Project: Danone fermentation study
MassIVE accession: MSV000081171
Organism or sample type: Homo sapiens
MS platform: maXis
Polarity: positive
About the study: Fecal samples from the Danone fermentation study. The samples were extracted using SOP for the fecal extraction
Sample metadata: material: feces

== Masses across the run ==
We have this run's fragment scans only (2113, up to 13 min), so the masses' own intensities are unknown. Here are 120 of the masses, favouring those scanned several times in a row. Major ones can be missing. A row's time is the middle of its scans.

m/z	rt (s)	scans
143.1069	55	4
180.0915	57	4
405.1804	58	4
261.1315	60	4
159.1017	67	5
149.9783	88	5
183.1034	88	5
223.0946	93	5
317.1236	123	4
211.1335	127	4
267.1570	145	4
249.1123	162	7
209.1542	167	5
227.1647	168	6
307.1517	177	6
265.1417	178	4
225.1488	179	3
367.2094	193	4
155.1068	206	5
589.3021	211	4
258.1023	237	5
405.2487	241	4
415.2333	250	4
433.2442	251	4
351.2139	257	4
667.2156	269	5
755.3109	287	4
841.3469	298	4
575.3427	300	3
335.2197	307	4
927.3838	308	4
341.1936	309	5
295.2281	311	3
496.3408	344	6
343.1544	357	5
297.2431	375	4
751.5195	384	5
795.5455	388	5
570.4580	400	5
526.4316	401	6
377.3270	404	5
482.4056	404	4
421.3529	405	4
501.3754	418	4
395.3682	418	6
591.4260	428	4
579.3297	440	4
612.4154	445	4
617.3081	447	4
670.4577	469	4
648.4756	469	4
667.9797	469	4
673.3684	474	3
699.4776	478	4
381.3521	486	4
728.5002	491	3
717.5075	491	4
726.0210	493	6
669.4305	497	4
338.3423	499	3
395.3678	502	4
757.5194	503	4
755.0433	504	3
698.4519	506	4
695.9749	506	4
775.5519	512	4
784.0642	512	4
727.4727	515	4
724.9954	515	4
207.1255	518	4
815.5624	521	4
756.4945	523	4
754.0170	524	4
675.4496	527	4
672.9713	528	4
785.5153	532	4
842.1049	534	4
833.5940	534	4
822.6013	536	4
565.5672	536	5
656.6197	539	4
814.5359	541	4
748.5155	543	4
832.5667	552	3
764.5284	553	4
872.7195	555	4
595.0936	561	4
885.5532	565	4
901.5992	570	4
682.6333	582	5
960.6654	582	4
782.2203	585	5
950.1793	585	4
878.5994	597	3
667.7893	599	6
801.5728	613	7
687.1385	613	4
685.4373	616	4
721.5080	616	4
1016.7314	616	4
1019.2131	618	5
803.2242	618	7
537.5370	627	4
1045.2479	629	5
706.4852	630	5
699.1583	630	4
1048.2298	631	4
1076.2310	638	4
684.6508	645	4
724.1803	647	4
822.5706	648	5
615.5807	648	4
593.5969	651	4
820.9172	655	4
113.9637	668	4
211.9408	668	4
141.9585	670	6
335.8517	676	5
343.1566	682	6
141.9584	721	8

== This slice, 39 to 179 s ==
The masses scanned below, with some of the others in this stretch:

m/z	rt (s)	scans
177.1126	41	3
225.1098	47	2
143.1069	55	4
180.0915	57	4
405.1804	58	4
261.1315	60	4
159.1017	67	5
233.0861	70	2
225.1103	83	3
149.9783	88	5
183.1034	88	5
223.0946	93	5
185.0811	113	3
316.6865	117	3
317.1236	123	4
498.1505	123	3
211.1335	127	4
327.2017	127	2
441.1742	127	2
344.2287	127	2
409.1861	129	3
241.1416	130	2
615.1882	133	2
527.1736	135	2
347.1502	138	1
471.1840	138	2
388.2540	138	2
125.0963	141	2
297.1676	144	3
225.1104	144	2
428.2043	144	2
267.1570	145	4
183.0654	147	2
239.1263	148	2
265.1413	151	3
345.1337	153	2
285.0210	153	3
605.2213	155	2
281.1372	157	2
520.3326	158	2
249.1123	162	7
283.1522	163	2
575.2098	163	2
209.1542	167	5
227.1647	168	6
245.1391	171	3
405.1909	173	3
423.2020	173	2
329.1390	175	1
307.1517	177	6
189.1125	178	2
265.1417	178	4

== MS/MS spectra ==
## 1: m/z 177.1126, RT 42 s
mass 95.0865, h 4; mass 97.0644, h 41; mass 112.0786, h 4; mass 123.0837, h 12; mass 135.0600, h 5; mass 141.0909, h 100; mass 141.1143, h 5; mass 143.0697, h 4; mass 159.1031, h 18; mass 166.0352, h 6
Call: C8H17O4+; most likely C8H16O4 as [M+H]+. No structure assigned. This scan alone may not settle the call. Estimated probability 0.80.
Fragment ions:
  143.0697 = C7H11O3+
  141.0909 = C8H13O2+ (loss of 2 H2O)
  97.0644 = C6H9O+
  95.0865 = C7H11+

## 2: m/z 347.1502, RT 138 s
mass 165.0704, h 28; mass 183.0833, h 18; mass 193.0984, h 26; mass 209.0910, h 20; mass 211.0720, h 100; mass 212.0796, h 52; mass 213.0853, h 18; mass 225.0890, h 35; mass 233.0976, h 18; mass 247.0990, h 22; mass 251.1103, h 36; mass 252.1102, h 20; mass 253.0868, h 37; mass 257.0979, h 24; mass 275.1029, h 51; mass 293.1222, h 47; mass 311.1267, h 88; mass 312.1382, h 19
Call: Best ion formula, uncertain: C19H23O6+. This scan alone may not settle the call. Much of the strong signal is not assigned to this ion.

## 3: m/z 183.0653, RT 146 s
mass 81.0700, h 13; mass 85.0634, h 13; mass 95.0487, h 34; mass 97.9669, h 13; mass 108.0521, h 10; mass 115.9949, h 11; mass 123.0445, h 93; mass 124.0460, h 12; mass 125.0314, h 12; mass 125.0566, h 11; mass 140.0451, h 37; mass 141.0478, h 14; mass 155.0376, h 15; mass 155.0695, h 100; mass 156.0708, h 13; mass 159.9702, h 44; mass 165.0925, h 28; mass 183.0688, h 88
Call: Mass differences fit CO to 155.0695, C2H4O2 to 123.0445. Fragments with one fitting formula: 140.0451 C5H6N3O2+, 123.0445 C7H7O2+, 81.0700 C6H9+. No formula scored well. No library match.

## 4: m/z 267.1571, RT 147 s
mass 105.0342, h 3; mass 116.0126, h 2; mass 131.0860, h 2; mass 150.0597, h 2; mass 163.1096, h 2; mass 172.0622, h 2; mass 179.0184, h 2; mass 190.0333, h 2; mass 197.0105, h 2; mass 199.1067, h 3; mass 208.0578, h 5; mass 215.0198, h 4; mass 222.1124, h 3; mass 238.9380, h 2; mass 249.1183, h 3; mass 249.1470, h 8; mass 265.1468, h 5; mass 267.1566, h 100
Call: Best ion formula, uncertain: C13H24NaO4+. This scan alone may not settle the call.

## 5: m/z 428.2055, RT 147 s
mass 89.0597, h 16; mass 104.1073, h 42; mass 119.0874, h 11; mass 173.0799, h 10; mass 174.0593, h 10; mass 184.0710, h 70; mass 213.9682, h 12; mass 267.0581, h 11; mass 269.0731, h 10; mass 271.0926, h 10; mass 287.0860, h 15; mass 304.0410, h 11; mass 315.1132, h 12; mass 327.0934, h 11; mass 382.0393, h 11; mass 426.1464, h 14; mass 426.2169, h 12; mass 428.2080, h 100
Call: Fragments with one fitting formula: 104.1073 C5H14NO+, 89.0597 C4H9O2+. Commonly read as 104.1073 (choline), 89.0597 (polyethylene glycol unit), though other structures fit. No formula scored well. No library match.

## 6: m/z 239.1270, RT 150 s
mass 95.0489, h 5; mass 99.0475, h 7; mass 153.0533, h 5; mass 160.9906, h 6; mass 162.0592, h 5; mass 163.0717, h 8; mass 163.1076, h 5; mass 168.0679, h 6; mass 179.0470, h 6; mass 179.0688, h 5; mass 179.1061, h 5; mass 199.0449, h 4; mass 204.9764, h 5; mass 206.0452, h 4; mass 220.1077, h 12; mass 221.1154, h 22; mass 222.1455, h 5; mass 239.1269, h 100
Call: Ion formula C13H19O4+; adduct and structure open. This scan alone may not settle the call.

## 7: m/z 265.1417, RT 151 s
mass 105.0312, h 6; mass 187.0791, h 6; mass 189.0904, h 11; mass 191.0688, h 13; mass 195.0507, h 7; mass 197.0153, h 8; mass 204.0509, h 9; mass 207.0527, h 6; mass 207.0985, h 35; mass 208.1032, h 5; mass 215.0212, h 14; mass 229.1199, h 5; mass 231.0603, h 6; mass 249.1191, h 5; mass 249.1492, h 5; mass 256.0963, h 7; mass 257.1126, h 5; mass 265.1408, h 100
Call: Best ion formula, uncertain: C13H22NaO4+. This scan alone may not settle the call.

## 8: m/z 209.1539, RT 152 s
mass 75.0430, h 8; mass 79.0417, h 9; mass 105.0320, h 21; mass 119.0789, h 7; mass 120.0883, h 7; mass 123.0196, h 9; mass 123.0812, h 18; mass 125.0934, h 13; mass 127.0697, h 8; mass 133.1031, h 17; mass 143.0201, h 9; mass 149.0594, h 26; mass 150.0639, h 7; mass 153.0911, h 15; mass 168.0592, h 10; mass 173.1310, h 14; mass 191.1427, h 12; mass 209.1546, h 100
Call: Best ion formula, uncertain: C13H21O2+.

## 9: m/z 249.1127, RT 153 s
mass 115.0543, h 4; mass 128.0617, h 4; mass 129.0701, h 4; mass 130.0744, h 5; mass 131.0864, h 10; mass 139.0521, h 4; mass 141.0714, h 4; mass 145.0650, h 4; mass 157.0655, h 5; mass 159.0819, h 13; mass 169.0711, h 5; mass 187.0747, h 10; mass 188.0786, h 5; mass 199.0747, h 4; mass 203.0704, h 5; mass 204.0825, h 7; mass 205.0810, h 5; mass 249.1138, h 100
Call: Best ion formula, uncertain: C14H17O4+.

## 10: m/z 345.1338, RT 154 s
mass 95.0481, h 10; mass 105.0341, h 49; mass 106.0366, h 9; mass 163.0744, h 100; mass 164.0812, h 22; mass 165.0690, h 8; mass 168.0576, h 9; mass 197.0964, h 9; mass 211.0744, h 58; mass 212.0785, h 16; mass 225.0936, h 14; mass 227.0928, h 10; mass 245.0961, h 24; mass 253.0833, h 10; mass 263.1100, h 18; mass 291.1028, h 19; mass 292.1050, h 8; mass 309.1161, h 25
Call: C19H21O6+; most likely C19H20O6 as [M+H]+. No structure assigned.

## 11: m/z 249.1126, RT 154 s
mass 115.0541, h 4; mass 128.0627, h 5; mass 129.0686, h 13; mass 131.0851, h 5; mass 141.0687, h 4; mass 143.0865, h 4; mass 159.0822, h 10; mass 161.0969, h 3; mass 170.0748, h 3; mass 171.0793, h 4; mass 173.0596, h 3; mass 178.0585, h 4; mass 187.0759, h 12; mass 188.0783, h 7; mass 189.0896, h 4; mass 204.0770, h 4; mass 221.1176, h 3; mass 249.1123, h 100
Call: Ion formula C14H17O4+; adduct and structure open.

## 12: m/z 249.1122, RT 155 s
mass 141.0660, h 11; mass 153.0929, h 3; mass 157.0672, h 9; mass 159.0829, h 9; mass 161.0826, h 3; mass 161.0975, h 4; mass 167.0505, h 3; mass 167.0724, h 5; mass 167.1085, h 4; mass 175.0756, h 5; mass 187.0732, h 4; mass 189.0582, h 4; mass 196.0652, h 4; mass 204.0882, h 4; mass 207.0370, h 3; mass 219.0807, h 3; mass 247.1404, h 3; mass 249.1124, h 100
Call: Ion formula C14H17O4+; adduct and structure open. This scan alone may not settle the call.

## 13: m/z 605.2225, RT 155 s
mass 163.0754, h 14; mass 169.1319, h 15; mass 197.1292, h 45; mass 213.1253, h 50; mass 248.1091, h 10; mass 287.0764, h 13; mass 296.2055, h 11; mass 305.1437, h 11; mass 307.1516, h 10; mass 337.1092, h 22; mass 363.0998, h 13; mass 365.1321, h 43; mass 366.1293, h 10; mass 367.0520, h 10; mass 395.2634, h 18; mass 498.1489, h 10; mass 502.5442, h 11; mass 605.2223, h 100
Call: [M+Na]+ of C28H38O13; a weak lead is Lyoniresinol 9'-glucoside, COc1cc(C2c3c(cc(OC)c(O)c3OC)CC(CO)C2COC2OC(CO)C(O)C(O)C2O)cc(OC)c1O or something close to it. This scan alone may not settle the call. Estimated probability 0.53.
Fragment ions:
  605.2223 = precursor
  367.0520 = C12H15O13+
  337.1092 = C11H22NaO10+
  307.1516 = C15H24NaO5+
  287.0764 = C12H15O8+
  213.1253 = C13H18NaO+
  163.0754 = C10H11O2+

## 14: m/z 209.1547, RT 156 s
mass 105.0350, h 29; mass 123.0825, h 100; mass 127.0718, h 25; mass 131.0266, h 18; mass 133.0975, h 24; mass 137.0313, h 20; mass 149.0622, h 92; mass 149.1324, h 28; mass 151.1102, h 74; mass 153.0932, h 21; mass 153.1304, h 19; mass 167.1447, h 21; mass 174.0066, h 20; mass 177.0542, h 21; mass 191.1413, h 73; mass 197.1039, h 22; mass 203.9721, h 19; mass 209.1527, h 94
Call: Ion formula C13H21O2+; adduct and structure open. This scan alone may not settle the call.

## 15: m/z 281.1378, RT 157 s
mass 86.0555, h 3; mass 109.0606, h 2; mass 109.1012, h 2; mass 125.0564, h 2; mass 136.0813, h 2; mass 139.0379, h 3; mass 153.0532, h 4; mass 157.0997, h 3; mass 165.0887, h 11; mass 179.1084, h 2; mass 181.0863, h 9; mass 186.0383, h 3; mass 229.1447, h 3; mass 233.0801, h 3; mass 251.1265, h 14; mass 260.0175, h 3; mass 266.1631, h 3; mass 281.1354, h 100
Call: Mass differences fit CH2O to 251.1265. Fragments with one fitting formula: 109.1012 C8H13+. No formula scored well. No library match.

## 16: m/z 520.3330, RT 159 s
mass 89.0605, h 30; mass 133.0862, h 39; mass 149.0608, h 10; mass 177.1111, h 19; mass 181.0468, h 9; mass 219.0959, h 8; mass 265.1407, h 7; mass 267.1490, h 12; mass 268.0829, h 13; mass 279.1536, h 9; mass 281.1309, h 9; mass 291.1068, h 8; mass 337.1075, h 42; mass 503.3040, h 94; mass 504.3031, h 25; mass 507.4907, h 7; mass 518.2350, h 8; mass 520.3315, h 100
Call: Best ion formula, uncertain: C22H50NO12+. Estimated probability 0.75.
Fragment ions:
  520.3315 = precursor
  504.3031 = C21H46NO12+ (loss of CH4)
  503.3040 = C22H47O12+ (loss of NH3)
  133.0862 = C6H13O3+
  89.0605 = C4H9O2+

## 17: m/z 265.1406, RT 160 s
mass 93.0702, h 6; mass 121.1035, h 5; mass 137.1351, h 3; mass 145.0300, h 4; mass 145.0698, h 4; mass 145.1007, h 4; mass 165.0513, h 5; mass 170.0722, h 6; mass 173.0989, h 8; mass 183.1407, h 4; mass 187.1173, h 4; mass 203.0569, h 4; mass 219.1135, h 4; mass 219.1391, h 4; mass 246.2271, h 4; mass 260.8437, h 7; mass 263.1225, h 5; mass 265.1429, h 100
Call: Best ion formula, uncertain: C13H22NaO4+. This scan alone may not settle the call.

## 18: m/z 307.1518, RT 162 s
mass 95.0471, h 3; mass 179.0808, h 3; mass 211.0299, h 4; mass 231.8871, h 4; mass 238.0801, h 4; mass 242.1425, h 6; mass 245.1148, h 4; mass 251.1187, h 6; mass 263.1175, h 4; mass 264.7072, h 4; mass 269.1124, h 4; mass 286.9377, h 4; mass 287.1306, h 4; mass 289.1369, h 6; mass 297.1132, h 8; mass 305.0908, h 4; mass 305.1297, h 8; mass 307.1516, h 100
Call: Best ion formula, uncertain: C15H24NaO5+. This scan alone may not settle the call.

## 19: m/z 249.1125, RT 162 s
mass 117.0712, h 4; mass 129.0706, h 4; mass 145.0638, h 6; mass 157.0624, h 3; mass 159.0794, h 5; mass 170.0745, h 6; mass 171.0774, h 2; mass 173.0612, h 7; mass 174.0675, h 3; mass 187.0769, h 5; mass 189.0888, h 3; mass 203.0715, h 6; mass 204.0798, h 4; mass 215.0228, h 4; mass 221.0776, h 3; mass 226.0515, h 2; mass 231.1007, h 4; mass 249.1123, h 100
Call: Best ion formula, uncertain: C14H17O4+.

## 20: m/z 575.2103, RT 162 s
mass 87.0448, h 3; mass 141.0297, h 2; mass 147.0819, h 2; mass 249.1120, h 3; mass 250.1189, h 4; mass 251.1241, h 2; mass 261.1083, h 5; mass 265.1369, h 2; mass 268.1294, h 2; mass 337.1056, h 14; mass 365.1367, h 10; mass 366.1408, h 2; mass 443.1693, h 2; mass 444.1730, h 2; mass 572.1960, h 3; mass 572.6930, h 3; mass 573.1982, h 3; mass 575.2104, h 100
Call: Best ion formula, uncertain: C27H36NaO12+. This scan alone may not settle the call. Estimated probability 0.88.
Fragment ions:
  575.2104 = precursor
  365.1367 = C20H22NaO5+
  337.1056 = C18H18NaO5+
  261.1083 = C13H18NaO4+
  251.1241 = C12H20NaO4+
  249.1120 = C14H17O4+
  87.0448 = C4H7O2+

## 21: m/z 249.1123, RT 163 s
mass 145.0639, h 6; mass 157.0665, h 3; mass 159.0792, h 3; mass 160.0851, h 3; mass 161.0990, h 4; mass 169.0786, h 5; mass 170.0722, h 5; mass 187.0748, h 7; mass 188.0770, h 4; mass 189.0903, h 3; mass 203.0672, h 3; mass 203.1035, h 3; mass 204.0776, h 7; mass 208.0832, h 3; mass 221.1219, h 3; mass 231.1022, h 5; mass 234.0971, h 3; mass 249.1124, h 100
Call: Ion formula C14H17O4+; adduct and structure open.

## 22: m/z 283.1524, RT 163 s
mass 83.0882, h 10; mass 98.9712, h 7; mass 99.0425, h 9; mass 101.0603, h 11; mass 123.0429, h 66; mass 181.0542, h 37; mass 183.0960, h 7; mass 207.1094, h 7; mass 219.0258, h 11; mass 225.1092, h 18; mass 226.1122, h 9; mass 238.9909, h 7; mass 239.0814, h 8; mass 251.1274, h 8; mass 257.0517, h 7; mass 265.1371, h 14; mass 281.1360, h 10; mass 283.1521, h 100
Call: Mass differences fit CH4O to 251.1274. Fragments with one fitting formula: 101.0603 C5H9O2+. No formula scored well. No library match.

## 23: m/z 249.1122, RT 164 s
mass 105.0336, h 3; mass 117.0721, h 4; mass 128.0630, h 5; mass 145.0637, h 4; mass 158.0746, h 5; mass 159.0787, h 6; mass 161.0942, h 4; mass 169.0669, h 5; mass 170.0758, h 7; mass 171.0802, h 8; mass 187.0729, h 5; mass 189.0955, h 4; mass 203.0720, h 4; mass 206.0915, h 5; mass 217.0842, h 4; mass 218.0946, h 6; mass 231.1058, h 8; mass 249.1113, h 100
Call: Ion formula C14H17O4+; adduct and structure open.

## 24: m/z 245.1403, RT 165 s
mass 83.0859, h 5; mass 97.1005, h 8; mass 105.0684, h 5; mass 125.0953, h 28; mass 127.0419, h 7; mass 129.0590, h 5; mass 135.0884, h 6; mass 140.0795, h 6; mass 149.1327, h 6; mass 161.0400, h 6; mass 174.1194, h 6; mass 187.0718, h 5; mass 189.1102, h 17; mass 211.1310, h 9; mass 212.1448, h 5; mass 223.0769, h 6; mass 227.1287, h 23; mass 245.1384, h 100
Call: Fragments with one fitting formula: 149.1327 C11H17+, 97.1005 C7H13+, 83.0859 C6H11+. No formula scored well. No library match.

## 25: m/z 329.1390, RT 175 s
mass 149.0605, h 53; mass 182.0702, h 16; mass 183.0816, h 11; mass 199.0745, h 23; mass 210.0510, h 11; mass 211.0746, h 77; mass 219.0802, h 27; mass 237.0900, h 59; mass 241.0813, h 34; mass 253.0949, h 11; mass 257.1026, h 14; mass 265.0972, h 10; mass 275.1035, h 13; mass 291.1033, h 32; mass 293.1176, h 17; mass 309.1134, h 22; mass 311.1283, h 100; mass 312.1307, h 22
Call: C19H21O5+; most likely C19H20O5 as [M+H]+. No structure assigned. Estimated probability 0.80.
Fragment ions:
  311.1283 = C19H19O4+ (loss of H2O)
  293.1176 = C19H17O3+ (loss of 2 H2O)
  237.0900 = C16H13O2+ (loss of C3H8O3)
  219.0802 = C16H11O+
  211.0746 = C14H11O2+
  199.0745 = C13H11O2+
  149.0605 = C9H9O2+

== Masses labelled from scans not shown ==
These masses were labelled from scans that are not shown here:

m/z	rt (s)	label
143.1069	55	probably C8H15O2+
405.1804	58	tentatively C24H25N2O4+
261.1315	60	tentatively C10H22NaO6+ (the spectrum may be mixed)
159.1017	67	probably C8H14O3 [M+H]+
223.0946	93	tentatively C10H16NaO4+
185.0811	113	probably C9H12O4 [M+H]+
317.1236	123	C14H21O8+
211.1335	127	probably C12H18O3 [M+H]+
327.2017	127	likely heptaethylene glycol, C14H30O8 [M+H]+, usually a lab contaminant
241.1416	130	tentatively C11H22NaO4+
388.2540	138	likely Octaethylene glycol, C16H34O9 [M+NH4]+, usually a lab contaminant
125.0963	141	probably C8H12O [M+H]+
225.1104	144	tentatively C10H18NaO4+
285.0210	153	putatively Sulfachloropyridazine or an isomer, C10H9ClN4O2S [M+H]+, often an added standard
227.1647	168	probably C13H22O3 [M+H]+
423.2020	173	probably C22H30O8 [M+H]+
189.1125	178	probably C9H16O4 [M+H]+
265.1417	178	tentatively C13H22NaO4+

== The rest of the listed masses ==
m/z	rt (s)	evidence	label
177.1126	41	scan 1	probably C8H16O4 [M+H]+
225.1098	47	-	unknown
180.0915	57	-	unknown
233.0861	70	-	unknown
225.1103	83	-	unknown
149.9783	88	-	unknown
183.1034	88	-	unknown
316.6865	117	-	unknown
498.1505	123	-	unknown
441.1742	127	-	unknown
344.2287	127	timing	probably [M+NH4]+ of the molecule that gives 327.2017 (likely heptaethylene glycol), usually a lab contaminant
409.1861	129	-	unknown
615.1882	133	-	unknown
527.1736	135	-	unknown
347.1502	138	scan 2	tentatively C19H23O6+ (the spectrum may be mixed)
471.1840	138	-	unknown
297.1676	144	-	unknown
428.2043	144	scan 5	unknown
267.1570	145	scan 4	tentatively C13H24NaO4+
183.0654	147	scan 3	unknown
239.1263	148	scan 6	probably C13H19O4+
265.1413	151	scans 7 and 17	tentatively C13H22NaO4+
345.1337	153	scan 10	probably C19H20O6 [M+H]+
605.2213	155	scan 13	tentatively Lyoniresinol 9'-glucoside or an isomer, C28H38O13 [M+Na]+
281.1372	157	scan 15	unknown
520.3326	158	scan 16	tentatively C22H50NO12+
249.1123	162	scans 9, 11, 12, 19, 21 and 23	tentatively C14H17O4+
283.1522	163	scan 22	unknown
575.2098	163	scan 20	tentatively C27H36NaO12+
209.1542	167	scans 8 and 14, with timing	probably [M+H-H2O]+ of the molecule that gives 227.1647 (C13H22O3)
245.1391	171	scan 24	unknown
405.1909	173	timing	probably [M+H-H2O]+ of the molecule that gives 423.2020 (C22H30O8)
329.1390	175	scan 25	probably C19H20O5 [M+H]+
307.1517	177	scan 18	tentatively C15H24NaO5+

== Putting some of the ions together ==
- At 127 s, 2 masses probably come from one molecule, likely heptaethylene glycol (C14H30O8), usually a lab contaminant: 327.2017 [M+H]+ and 344.2287 [M+NH4]+.
- At 168 s, 2 masses probably come from one molecule, C13H22O3: 227.1647 [M+H]+ and 209.1542 [M+H-H2O]+.
- At 173 s, 2 masses probably come from one molecule, C22H30O8: 423.2020 [M+H]+ and 405.1909 [M+H-H2O]+.